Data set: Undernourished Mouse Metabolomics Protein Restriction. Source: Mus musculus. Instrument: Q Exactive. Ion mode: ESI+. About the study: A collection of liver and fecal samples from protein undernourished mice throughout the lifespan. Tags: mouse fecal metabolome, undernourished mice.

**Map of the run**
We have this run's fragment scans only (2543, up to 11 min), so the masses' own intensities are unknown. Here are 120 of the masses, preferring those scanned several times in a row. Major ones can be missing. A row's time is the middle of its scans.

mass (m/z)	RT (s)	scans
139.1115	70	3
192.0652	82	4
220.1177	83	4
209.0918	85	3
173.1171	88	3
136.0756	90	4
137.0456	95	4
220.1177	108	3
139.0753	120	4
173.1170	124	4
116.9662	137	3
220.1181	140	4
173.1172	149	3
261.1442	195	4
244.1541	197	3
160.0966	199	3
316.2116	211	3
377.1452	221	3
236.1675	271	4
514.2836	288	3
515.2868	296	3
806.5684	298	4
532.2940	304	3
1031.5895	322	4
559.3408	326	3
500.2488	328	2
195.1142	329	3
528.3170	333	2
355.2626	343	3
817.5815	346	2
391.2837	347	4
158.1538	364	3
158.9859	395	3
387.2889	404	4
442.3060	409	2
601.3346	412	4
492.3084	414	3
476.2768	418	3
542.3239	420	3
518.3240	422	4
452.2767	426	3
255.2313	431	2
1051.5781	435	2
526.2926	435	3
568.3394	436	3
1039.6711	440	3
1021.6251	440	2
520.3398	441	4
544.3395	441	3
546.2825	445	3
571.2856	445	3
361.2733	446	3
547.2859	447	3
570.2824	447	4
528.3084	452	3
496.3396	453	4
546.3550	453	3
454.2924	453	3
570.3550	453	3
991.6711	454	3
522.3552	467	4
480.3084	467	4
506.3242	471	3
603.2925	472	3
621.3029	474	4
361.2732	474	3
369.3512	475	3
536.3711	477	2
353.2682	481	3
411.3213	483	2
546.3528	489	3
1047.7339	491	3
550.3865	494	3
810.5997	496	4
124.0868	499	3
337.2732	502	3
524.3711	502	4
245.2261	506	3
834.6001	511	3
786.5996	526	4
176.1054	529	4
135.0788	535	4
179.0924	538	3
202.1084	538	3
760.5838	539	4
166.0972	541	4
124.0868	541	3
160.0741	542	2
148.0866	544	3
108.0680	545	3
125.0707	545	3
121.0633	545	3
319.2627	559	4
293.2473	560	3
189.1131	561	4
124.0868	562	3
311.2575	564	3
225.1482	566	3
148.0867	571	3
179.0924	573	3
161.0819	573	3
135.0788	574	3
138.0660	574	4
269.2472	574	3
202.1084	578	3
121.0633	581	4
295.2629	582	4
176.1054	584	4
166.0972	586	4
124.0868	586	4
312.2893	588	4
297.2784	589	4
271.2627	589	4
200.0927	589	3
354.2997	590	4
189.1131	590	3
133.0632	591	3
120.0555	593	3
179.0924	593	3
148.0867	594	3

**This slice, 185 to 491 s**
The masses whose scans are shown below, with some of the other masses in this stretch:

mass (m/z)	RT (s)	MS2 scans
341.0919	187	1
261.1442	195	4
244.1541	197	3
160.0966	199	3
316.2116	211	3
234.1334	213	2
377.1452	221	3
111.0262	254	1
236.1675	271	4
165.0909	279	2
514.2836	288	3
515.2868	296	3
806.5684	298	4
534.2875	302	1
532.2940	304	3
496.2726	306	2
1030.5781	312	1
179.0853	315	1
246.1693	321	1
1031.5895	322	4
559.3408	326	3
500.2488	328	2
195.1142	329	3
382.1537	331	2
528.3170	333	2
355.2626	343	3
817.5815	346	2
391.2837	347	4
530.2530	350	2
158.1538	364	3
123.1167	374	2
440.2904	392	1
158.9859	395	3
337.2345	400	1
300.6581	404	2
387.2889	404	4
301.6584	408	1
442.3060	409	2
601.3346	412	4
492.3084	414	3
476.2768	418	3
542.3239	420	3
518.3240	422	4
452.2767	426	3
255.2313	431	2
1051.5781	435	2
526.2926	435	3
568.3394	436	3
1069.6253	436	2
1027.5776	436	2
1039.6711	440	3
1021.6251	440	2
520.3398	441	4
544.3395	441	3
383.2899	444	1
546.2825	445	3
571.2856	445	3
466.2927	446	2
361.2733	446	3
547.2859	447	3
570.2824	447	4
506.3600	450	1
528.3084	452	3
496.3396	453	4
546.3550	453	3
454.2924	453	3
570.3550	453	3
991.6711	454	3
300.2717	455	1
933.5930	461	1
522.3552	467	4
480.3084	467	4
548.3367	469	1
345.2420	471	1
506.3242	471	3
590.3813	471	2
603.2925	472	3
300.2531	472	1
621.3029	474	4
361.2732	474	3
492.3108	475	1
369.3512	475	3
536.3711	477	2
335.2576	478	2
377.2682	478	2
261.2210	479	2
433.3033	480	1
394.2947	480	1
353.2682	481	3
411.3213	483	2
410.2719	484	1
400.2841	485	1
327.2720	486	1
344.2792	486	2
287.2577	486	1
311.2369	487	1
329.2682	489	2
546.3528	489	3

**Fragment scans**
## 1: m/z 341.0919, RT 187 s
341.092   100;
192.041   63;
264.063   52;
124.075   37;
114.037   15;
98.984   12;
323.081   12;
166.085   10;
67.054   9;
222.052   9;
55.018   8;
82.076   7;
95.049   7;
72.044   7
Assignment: Precursor loses H2O to 323.081. Fragments with one fitting formula: 124.075 C7H10NO+, 95.049 C6H7O+, 72.044 C3H6NO+, 67.054 C5H7+, 55.018 C3H3O+. No formula scored well. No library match.

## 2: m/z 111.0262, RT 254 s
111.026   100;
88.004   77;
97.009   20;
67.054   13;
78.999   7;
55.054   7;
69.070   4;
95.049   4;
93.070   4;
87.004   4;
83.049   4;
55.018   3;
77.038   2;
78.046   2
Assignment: No formula scored well. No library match.

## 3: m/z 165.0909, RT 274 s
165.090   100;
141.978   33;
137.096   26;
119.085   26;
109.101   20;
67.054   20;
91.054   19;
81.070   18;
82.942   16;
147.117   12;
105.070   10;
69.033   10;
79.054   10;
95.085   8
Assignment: Ion formula C10H13O2+; adduct and structure open. (p = 1.00).
Chance of each structure for C10H12O2 [M+H]+: CC1=C2CCC(C)C=C2OC1=O 0.18; not listed 0.82
Peak assignments: 165.090 = C10H13O2+ (precursor); 137.096 = C9H13O+ loss of CO; 119.085 = C9H11+ loss of CH2O2; 109.101 = C8H13+ loss of C2O2; 105.070 = C8H9+ loss of C2H4O2; 95.085 = C7H11+ loss of C3H2O2; 91.054 = C7H7+ loss of C3H6O2; 81.070 = C6H9+ loss of C4H4O2; 79.054 = C6H7+ loss of C4H6O2; 69.033 = C4H5O+ loss of C6H8O; 67.054 = C5H7+ loss of C5H6O2

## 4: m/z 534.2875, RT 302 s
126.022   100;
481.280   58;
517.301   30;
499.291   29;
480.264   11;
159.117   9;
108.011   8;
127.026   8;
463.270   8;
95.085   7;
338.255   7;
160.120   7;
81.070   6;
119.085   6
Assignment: Fragments with one fitting formula: 159.117 C12H15+, 119.085 C9H11+, 95.085 C7H11+, 81.070 C6H9+. No formula scored well. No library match.

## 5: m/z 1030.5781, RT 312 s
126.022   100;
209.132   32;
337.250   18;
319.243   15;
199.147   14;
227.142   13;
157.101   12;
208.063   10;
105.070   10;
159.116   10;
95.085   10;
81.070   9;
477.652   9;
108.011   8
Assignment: Fragments with one fitting formula: 159.116 C12H15+, 157.101 C12H13+, 105.070 C8H9+, 95.085 C7H11+. No formula scored well. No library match.

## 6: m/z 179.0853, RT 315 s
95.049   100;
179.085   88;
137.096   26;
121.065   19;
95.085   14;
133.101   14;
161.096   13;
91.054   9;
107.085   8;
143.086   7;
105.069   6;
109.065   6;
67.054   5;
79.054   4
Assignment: Best ion formula, uncertain: C14H11+. Possibly formed in the source. Some main peaks are unassigned, so the spectrum may be mixed.

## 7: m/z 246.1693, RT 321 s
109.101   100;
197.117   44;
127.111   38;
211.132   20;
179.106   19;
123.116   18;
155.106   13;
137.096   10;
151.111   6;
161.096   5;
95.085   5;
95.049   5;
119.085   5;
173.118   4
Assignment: A weak lead: FA 11:2;O2 methyl ester, C12H20O4, [M+NH4]+. (p = 0.50).
Peak assignments: 211.132 = C12H19O3+ loss of H2O + NH3; 197.117 = C11H17O3+; 179.106 = C11H15O2+; 161.096 = C11H13O+; 155.106 = C9H15O2+ loss of C3H9NO2; 151.111 = C10H15O+; 137.096 = C9H13O+; 127.111 = C8H15O+ loss of C4H9NO3; 123.116 = C9H15+ loss of C3H9NO4; 119.085 = C9H11+; 109.101 = C8H13+ loss of C4H11NO4; 95.085 = C7H11+ loss of C5H13NO4; 95.049 = C6H7O+

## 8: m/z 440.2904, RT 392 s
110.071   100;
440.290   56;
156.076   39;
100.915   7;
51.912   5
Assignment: A weak lead: FA 20:5 amide of histidine, C26H37N3O3, [M+H]+. (p = 0.52).
Peak assignments: 440.290 = C26H38N3O3+ (precursor); 156.076 = C6H10N3O2+; 110.071 = C5H8N3+

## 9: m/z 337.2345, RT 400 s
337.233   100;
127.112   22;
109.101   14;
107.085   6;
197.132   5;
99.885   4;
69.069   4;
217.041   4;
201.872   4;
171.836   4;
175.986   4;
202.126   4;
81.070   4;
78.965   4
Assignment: A weak lead: FA 18:1;O2, C18H34O4, [M+Na]+. This ion alone may not settle the call. (p = 0.60).
Peak assignments: 337.233 = C18H34NaO4+ (precursor); 127.112 = C8H15O+; 109.101 = C8H13+; 107.085 = C8H11+; 81.070 = C6H9+; 69.069 = C5H9+

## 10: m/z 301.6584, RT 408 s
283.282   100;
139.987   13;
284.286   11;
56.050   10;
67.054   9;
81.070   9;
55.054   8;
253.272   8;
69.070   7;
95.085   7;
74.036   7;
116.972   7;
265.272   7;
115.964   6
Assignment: Fragments with one fitting formula: 95.085 C7H11+, 81.070 C6H9+, 69.070 C5H9+, 67.054 C5H7+, 56.050 C3H6N+, 55.054 C4H7+. No formula scored well. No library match.

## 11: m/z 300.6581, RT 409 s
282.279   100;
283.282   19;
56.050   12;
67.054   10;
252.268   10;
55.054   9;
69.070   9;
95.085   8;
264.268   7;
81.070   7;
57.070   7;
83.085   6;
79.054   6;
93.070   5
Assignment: Fragments with one fitting formula: 95.085 C7H11+, 83.085 C6H11+, 81.070 C6H9+, 79.054 C6H7+, 69.070 C5H9+, 67.054 C5H7+, 57.070 C4H9+, 56.050 C3H6N+, 55.054 C4H7+. No formula scored well. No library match.

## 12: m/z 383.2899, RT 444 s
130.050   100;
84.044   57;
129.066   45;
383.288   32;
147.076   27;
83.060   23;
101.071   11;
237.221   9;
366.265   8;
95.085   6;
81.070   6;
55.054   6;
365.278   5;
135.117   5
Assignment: Lipid FA 16:1 amide of glutamine (C21H38N2O4, [M+H]+), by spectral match. Double-bond position and branching are not determined.
Peak assignments: 383.288 = C21H39N2O4+ (precursor); 147.076 = C5H11N2O3+; 135.117 = C10H15+; 130.050 = C5H8NO3+; 129.066 = C5H9N2O2+; 101.071 = C4H9N2O+; 95.085 = C7H11+; 84.044 = C4H6NO+; 83.060 = C4H7N2+; 81.070 = C6H9+; 55.054 = C4H7+

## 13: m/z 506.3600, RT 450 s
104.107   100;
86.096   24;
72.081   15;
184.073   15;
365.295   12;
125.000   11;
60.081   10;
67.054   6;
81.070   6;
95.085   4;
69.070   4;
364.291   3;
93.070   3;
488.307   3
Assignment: Level 3: related to LPC O-18:0, with -H4 (-4.0313 Da). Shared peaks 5, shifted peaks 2. Likely C26H52NO6P, observed as [M+H]+. Treat the relationship as a lead only.
Peak assignments: 184.073 = C5H15NO4P+; 125.000 = C2H6O4P+; 104.107 = C5H14NO+; 86.096 = C5H12N+; 81.070 = C6H9+; 67.054 = C5H7+; 60.081 = C3H10N+

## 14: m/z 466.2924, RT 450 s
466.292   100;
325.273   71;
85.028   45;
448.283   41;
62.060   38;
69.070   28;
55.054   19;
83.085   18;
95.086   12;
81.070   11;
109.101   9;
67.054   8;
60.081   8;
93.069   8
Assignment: [M+H]+ of LPE 17:1, C22H44NO7P (rule-based lipid annotation). Double-bond position and branching are not determined.
Peak assignments: 466.292 = C22H45NO7P+ (precursor); 325.273 = C20H37O3+ loss of C2H8NO4P; 109.101 = C8H13+; 95.086 = C7H11+; 93.069 = C7H9+; 85.028 = C4H5O2+; 83.085 = C6H11+; 81.070 = C6H9+; 69.070 = C5H9+; 67.054 = C5H7+; 62.060 = C2H8NO+; 55.054 = C4H7+

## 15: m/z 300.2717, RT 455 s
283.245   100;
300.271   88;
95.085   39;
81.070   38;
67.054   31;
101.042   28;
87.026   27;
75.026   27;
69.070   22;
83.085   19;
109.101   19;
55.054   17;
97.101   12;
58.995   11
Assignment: C18H38NS+; most likely C18H37NS as [M+H]+. No structure assigned. (p = 0.88).
Peak assignments: 300.271 = C18H38NS+ (precursor); 283.245 = C18H35S+ loss of NH3; 109.101 = C8H13+; 101.042 = C5H9S+ loss of C13H29N; 97.101 = C7H13+; 95.085 = C7H11+; 87.026 = C4H7S+; 83.085 = C6H11+; 81.070 = C6H9+; 75.026 = C3H7S+; 69.070 = C5H9+; 67.054 = C5H7+; 58.995 = C2H3S+; 55.054 = C4H7+

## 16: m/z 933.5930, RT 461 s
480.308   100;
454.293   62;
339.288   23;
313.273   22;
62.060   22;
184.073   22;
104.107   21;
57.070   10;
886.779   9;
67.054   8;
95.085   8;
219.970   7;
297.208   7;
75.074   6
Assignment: Fragments with one fitting formula: 104.107 C5H14NO+, 95.085 C7H11+, 67.054 C5H7+, 62.060 C2H8NO+, 57.070 C4H9+. No formula scored well. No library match.

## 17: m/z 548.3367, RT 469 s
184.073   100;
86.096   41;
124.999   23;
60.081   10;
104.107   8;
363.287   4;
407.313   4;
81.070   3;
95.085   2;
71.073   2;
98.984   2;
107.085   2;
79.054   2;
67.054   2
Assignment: Ion formula C27H51NO8P+; adduct and structure open. (p = 0.94).
Peak assignments: 184.073 = C5H15NO4P+; 124.999 = C2H6O4P+; 104.107 = C5H14NO+; 86.096 = C5H12N+; 60.081 = C3H10N+

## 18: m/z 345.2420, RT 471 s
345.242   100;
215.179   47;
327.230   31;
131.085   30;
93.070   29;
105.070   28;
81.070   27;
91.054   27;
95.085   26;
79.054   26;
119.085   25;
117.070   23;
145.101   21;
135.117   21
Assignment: Best ion formula, uncertain: C22H33O3+. (p = 0.80).
Peak assignments: 345.242 = C22H33O3+ (precursor); 327.230 = C22H31O2+ loss of H2O; 215.179 = C16H23+ loss of C6H10O3; 145.101 = C11H13+; 135.117 = C10H15+; 131.085 = C10H11+; 119.085 = C9H11+; 117.070 = C9H9+; 105.070 = C8H9+; 95.085 = C7H11+; 93.070 = C7H9+; 91.054 = C7H7+; 81.070 = C6H9+; 79.054 = C6H7+

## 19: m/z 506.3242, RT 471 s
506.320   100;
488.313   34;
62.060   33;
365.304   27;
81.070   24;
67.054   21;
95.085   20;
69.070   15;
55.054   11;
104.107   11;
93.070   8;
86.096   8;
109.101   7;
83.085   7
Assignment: Ion formula C25H49NO7P+; adduct and structure open. (p = 1.00). Class: Glycerophospholipids.
Peak assignments: 506.320 = C25H49NO7P+ (precursor); 488.313 = C25H47NO6P+ loss of H2O; 365.304 = C23H41O3+ loss of C2H8NO4P; 109.101 = C8H13+; 104.107 = C5H14NO+; 95.085 = C7H11+; 93.070 = C7H9+; 86.096 = C5H12N+; 83.085 = C6H11+; 81.070 = C6H9+; 69.070 = C5H9+; 67.054 = C5H7+; 62.060 = C2H8NO+; 55.054 = C4H7+

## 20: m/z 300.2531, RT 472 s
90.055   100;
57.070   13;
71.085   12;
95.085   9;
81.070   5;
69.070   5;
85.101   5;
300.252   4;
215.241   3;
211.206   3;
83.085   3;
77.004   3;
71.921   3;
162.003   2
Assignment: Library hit: Ala-C14:0; C17H33NO3; [M+H]+; CCCCCCCCCCCCCC(=O)NC(C)C(=O)O. Branching and double-bond position are not determined by this spectrum.
Peak assignments: 300.252 = C17H34NO3+ (precursor); 211.206 = C14H27O+ loss of C3H7NO2; 95.085 = C7H11+; 90.055 = C3H8NO2+; 85.101 = C6H13+; 81.070 = C6H9+; 71.085 = C5H11+; 69.070 = C5H9+; 57.070 = C4H9+

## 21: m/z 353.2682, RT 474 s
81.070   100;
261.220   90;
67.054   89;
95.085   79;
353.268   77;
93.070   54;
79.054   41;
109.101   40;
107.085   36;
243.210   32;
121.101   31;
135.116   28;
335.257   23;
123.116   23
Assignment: Lipid MG 18:3 (C21H36O4, [M+H]+); chains and positions are not fixed. (p = 0.93).
Peak assignments: 353.268 = C21H37O4+ (precursor); 335.257 = C21H35O3+ loss of H2O; 261.220 = C18H29O+ loss of C3H8O3; 243.210 = C18H27+; 135.116 = C10H15+; 123.116 = C9H15+; 121.101 = C9H13+; 109.101 = C8H13+; 107.085 = C8H11+; 95.085 = C7H11+; 93.070 = C7H9+; 81.070 = C6H9+; 79.054 = C6H7+; 67.054 = C5H7+

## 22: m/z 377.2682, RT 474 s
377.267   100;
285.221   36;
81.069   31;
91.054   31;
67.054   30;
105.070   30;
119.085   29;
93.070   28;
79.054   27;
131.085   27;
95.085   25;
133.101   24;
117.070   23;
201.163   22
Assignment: Probably MG 20:5, C23H36O4, as [M+H]+. (p = 0.75).
Peak assignments: 377.267 = C23H37O4+ (precursor); 285.221 = C20H29O+ loss of C3H8O3; 201.163 = C15H21+ loss of C8H16O4; 133.101 = C10H13+; 131.085 = C10H11+; 119.085 = C9H11+; 117.070 = C9H9+; 105.070 = C8H9+; 95.085 = C7H11+; 93.070 = C7H9+; 91.054 = C7H7+; 81.069 = C6H9+; 79.054 = C6H7+; 67.054 = C5H7+

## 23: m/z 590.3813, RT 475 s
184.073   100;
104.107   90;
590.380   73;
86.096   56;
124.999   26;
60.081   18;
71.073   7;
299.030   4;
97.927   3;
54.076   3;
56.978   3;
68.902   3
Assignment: Ion formula C30H57NO8P+; adduct and structure open. (p = 1.00).
Peak assignments: 590.380 = C30H57NO8P+ (precursor); 184.073 = C5H15NO4P+; 124.999 = C2H6O4P+; 104.107 = C5H14NO+; 86.096 = C5H12N+; 60.081 = C3H10N+

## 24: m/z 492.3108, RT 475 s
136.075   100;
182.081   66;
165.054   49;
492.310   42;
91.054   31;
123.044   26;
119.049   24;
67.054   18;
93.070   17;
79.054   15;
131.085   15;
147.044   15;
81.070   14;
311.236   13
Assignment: C31H41NO4, seen as [M+H]+: FA 22:6 amide of tyrosine. The chain is known only by its carbons and double bonds.
Peak assignments: 492.310 = C31H42NO4+ (precursor); 182.081 = C9H12NO3+; 165.054 = C9H9O3+; 147.044 = C9H7O2+; 136.075 = C8H10NO+; 131.085 = C10H11+; 123.044 = C7H7O2+; 119.049 = C8H7O+; 93.070 = C7H9+; 91.054 = C7H7+; 81.070 = C6H9+; 79.054 = C6H7+; 67.054 = C5H7+

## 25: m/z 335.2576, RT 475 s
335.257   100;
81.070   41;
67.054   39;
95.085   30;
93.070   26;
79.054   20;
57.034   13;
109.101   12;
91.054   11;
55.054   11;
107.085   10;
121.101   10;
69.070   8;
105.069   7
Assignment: Comes out with scan 21, and the two masses fit one molecule, C21H36O4, as [M+H]+ there and [M+H-H2O]+ here. So this ion is probably C21H35O3+.
Peak assignments: 335.257 = C21H35O3+ (precursor); 121.101 = C9H13+; 109.101 = C8H13+; 107.085 = C8H11+; 105.069 = C8H9+; 95.085 = C7H11+; 93.070 = C7H9+; 91.054 = C7H7+; 81.070 = C6H9+; 79.054 = C6H7+; 69.070 = C5H9+; 67.054 = C5H7+; 57.034 = C3H5O+; 55.054 = C4H7+

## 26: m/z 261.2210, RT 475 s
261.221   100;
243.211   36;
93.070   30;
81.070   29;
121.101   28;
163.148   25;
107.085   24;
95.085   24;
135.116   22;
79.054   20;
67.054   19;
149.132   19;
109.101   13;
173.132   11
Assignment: Ion formula C18H29O+; adduct and structure open. (p = 1.00).
Peak assignments: 261.221 = C18H29O+ (precursor); 243.211 = C18H27+ loss of H2O; 173.132 = C13H17+ loss of C5H12O; 163.148 = C12H19+ loss of C6H10O; 149.132 = C11H17+ loss of C7H12O; 135.116 = C10H15+ loss of C8H14O; 121.101 = C9H13+ loss of C9H16O; 109.101 = C8H13+ loss of C10H16O; 107.085 = C8H11+ loss of C10H18O; 95.085 = C7H11+ loss of C11H18O; 93.070 = C7H9+ loss of C11H20O; 81.070 = C6H9+ loss of C12H20O; 79.054 = C6H7+ loss of C12H22O; 67.054 = C5H7+ loss of C13H22O

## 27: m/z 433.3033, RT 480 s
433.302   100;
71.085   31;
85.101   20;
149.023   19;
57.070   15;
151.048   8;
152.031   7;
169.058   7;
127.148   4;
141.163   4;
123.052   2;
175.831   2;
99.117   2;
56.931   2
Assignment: C23H42N2NaO4+; most likely C23H42N2O4 as [M+Na]+. No structure assigned. This ion alone may not settle the call. (p = 0.92).
Peak assignments: 433.302 = C23H42N2NaO4+ (precursor); 169.058 = C5H10N2NaO3+; 152.031 = C5H7NNaO3+; 151.048 = C5H8N2NaO2+; 149.023 = C8H5O3+; 141.163 = C10H21+; 127.148 = C9H19+; 123.052 = C4H8N2NaO+; 99.117 = C7H15+; 85.101 = C6H13+; 71.085 = C5H11+; 57.070 = C4H9+

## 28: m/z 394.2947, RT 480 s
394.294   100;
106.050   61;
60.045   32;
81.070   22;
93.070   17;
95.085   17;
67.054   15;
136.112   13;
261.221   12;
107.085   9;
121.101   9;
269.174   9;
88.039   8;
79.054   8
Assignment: Tentative: FA 20:3 amide of serine (C23H39NO4, [M+H]+).
Peak assignments: 394.294 = C23H40NO4+ (precursor); 121.101 = C9H13+; 107.085 = C8H11+; 106.050 = C3H8NO3+; 95.085 = C7H11+; 93.070 = C7H9+; 88.039 = C3H6NO2+; 81.070 = C6H9+; 79.054 = C6H7+; 67.054 = C5H7+; 60.045 = C2H6NO+

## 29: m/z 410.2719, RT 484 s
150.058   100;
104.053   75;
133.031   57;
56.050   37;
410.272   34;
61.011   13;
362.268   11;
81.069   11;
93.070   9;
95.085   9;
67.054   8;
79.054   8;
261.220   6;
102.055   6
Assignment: C23H40NO3S+; most likely C23H39NO3S as [M+H]+. No structure assigned. (p = 0.99).
Peak assignments: 410.272 = C23H40NO3S+ (precursor); 362.268 = C22H36NO3+ loss of CH4S; 261.220 = C18H29O+ loss of C5H11NO2S; 150.058 = C5H12NO2S+; 133.031 = C5H9O2S+; 104.053 = C4H10NS+; 102.055 = C4H8NO2+; 95.085 = C7H11+; 93.070 = C7H9+; 81.069 = C6H9+; 79.054 = C6H7+; 67.054 = C5H7+; 61.011 = C2H5S+; 56.050 = C3H6N+

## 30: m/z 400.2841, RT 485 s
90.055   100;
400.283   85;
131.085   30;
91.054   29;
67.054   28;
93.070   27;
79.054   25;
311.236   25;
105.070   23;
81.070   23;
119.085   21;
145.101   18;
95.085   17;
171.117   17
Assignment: Ion formula C25H38NO3+; adduct and structure open. (p = 1.00).
Peak assignments: 400.283 = C25H38NO3+ (precursor); 311.236 = C22H31O+ loss of C3H7NO2; 171.117 = C13H15+; 145.101 = C11H13+; 131.085 = C10H11+; 119.085 = C9H11+; 105.070 = C8H9+; 95.085 = C7H11+; 93.070 = C7H9+; 91.054 = C7H7+; 90.055 = C3H8NO2+; 81.070 = C6H9+; 79.054 = C6H7+; 67.054 = C5H7+

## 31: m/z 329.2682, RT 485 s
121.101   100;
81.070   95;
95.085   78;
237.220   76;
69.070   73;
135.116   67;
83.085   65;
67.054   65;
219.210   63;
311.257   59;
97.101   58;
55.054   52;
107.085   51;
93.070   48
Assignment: Lipid MG 16:1 (C19H36O4, [M+H]+); chains and positions are not fixed. (p = 0.98).
Peak assignments: 311.257 = C19H35O3+ loss of H2O; 237.220 = C16H29O+ loss of C3H8O3; 219.210 = C16H27+; 135.116 = C10H15+; 121.101 = C9H13+; 107.085 = C8H11+; 97.101 = C7H13+; 95.085 = C7H11+; 93.070 = C7H9+; 83.085 = C6H11+; 81.070 = C6H9+; 69.070 = C5H9+; 67.054 = C5H7+; 55.054 = C4H7+

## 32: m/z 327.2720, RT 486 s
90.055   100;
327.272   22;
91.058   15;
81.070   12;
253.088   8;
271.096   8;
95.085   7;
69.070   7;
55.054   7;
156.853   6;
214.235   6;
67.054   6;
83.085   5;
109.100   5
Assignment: Fragments with one fitting formula: 95.085 C7H11+, 90.055 C3H8NO2+, 83.085 C6H11+, 81.070 C6H9+, 69.070 C5H9+, 67.054 C5H7+, 55.054 C4H7+. No formula scored well. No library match.

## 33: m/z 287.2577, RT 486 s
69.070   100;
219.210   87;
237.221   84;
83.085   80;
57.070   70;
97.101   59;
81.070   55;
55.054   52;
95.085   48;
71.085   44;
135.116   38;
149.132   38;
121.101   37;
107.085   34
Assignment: Level 3: related to the [M+H]+ ion of 16-hydroxypalmitic acid, O=C(O)CCCCCCCCCCCCCCCO, with +CH2 (+14.0157 Da). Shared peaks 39, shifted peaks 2. Ion C17H35O3+, neutral C17H34O3. Probably one more CH2 (methylated form or homolog); the site is not known.
Peak assignments: 237.221 = C16H29O+; 219.210 = C16H27+; 149.132 = C11H17+; 135.116 = C10H15+; 121.101 = C9H13+; 107.085 = C8H11+; 97.101 = C7H13+ loss of C10H22O3; 95.085 = C7H11+; 83.085 = C6H11+; 81.070 = C6H9+; 71.085 = C5H11+; 69.070 = C5H9+; 57.070 = C4H9+; 55.054 = C4H7+

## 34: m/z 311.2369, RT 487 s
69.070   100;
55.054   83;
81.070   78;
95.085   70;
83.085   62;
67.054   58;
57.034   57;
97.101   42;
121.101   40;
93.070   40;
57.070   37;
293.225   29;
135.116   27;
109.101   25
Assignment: Best ion formula, uncertain: C22H31O+. (p = 0.75).
Peak assignments: 293.225 = C22H29+ loss of H2O; 135.116 = C10H15+ loss of C12H16O; 121.101 = C9H13+ loss of C13H18O; 109.101 = C8H13+; 97.101 = C7H13+; 95.085 = C7H11+; 93.070 = C7H9+; 83.085 = C6H11+; 81.070 = C6H9+; 69.070 = C5H9+; 67.054 = C5H7+; 57.070 = C4H9+; 57.034 = C3H5O+; 55.054 = C4H7+

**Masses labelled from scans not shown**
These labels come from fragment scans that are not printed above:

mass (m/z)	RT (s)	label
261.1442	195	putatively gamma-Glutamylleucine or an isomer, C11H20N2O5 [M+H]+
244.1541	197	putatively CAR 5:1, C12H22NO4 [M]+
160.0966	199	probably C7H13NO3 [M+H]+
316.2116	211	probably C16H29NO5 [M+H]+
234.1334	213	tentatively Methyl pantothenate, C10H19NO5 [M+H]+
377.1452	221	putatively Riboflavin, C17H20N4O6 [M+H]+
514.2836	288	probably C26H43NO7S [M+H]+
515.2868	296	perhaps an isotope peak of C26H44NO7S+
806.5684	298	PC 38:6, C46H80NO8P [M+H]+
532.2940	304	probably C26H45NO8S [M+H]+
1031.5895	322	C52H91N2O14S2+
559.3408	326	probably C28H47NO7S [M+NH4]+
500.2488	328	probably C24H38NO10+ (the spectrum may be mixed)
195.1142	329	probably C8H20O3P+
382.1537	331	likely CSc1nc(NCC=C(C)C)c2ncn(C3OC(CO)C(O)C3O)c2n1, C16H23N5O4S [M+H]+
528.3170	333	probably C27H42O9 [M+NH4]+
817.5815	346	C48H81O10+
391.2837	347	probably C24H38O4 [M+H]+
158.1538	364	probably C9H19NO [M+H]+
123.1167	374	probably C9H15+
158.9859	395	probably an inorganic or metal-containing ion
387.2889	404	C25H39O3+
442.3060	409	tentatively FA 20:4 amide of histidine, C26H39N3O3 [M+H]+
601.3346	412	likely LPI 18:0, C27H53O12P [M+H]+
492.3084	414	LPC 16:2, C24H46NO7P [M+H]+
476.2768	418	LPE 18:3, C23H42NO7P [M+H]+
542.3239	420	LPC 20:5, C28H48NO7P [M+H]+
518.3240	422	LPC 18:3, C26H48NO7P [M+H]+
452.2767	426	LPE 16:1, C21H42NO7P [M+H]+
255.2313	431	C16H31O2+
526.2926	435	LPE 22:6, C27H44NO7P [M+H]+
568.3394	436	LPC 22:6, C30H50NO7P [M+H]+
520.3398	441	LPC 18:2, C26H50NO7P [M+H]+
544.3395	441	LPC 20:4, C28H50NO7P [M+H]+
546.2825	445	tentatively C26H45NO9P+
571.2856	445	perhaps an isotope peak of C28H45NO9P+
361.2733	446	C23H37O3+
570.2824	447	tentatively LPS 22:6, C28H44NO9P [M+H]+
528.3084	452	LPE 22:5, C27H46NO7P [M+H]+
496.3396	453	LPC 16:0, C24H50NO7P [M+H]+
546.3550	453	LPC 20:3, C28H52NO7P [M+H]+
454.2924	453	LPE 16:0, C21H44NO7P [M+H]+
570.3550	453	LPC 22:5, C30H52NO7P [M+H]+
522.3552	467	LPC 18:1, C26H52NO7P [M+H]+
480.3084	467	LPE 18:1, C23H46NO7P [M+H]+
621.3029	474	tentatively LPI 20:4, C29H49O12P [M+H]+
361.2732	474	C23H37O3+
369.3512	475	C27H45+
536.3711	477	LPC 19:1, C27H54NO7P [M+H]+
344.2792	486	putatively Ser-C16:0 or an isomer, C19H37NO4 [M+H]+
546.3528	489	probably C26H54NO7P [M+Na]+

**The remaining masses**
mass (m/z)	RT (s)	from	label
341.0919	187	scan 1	unknown
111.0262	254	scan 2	unknown
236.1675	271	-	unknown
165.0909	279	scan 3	C10H13O2+
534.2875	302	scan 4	unknown
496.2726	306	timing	probably [M+H-2H2O]+ of the molecule that gives 532.2940 (C26H45NO8S)
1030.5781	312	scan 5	unknown
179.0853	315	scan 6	tentatively C14H11+ (the spectrum may be mixed)
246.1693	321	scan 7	tentatively FA 11:2;O2 methyl ester, C12H20O4 [M+NH4]+
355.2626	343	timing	probably [M+H-2H2O]+ of the molecule that gives 391.2837 (C24H38O4)
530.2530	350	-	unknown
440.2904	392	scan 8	tentatively FA 20:5 amide of histidine, C26H37N3O3 [M+H]+
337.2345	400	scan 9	tentatively FA 18:1;O2, C18H34O4 [M+Na]+
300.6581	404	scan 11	unknown
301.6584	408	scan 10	unknown
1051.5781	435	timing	probably [2M+H]+ of the molecule that gives 526.2926 (LPE 22:6)
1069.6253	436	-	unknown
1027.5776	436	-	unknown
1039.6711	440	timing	probably [2M+H]+ of the molecule that gives 520.3398 (LPC 18:2)
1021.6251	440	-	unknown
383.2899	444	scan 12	putatively FA 16:1 amide of glutamine, C21H38N2O4 [M+H]+
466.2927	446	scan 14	LPE 17:1, C22H44NO7P [M+H]+
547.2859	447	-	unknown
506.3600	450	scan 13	probably C26H52NO6P [M+H]+
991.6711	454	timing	probably [2M+H]+ of the molecule that gives 496.3396 (LPC 16:0)
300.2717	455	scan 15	probably C18H37NS [M+H]+
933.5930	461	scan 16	unknown
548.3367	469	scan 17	C27H51NO8P+
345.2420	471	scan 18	tentatively C22H33O3+
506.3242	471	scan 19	C25H49NO7P+
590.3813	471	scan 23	C30H57NO8P+
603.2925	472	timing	probably [M+H-H2O]+ of the molecule that gives 621.3029 (tentatively LPI 20:4)
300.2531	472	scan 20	putatively Ala-C14:0 or an isomer, C17H33NO3 [M+H]+
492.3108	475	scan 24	putatively FA 22:6 amide of tyrosine, C31H41NO4 [M+H]+
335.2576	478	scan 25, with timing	probably [M+H-H2O]+ of the molecule that gives 353.2682 (MG 18:3)
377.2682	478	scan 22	likely MG 20:5, C23H36O4 [M+H]+
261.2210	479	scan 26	C18H29O+
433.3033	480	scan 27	probably C23H42N2O4 [M+Na]+
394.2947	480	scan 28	tentatively FA 20:3 amide of serine or an isomer, C23H39NO4 [M+H]+
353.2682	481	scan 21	MG 18:3, C21H36O4 [M+H]+
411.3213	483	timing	probably [M+NH4]+ of the molecule that gives 394.2947 (tentatively FA 20:3 amide of serine or an isomer)
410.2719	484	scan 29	probably C23H39NO3S [M+H]+
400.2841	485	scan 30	C25H38NO3+
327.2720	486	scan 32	unknown
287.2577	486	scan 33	probably C17H34O3 [M+H]+
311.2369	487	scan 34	tentatively C22H31O+
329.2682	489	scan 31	MG 16:1, C19H36O4 [M+H]+

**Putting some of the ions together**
- At 304 s, 2 masses probably come from one molecule, C26H45NO8S: 532.2940 [M+H]+ and 496.2726 [M+H-2H2O]+.
- At 347 s, 2 masses probably come from one molecule, C24H38O4: 391.2837 [M+H]+ and 355.2626 [M+H-2H2O]+.
- At 435 s, 2 masses probably come from one molecule, LPE 22:6 (C27H44NO7P): 526.2926 [M+H]+ and 1051.5781 [2M+H]+.
- At 441 s, 2 masses probably come from one molecule, LPC 18:2 (C26H50NO7P): 520.3398 [M+H]+ and 1039.6711 [2M+H]+.
- At 453 s, 2 masses probably come from one molecule, LPC 16:0 (C24H50NO7P): 496.3396 [M+H]+ and 991.6711 [2M+H]+.
- At 474 s, 2 masses probably come from one molecule, tentatively LPI 20:4 (C29H49O12P): 621.3029 [M+H]+ and 603.2925 [M+H-H2O]+.
- At 480 s, 2 masses probably come from one molecule, tentatively FA 20:3 amide of serine or an isomer (C23H39NO4): 394.2947 [M+H]+ and 411.3213 [M+NH4]+.
- At 481 s, 2 masses probably come from one molecule, MG 18:3 (C21H36O4): 353.2682 [M+H]+ and 335.2576 [M+H-H2O]+.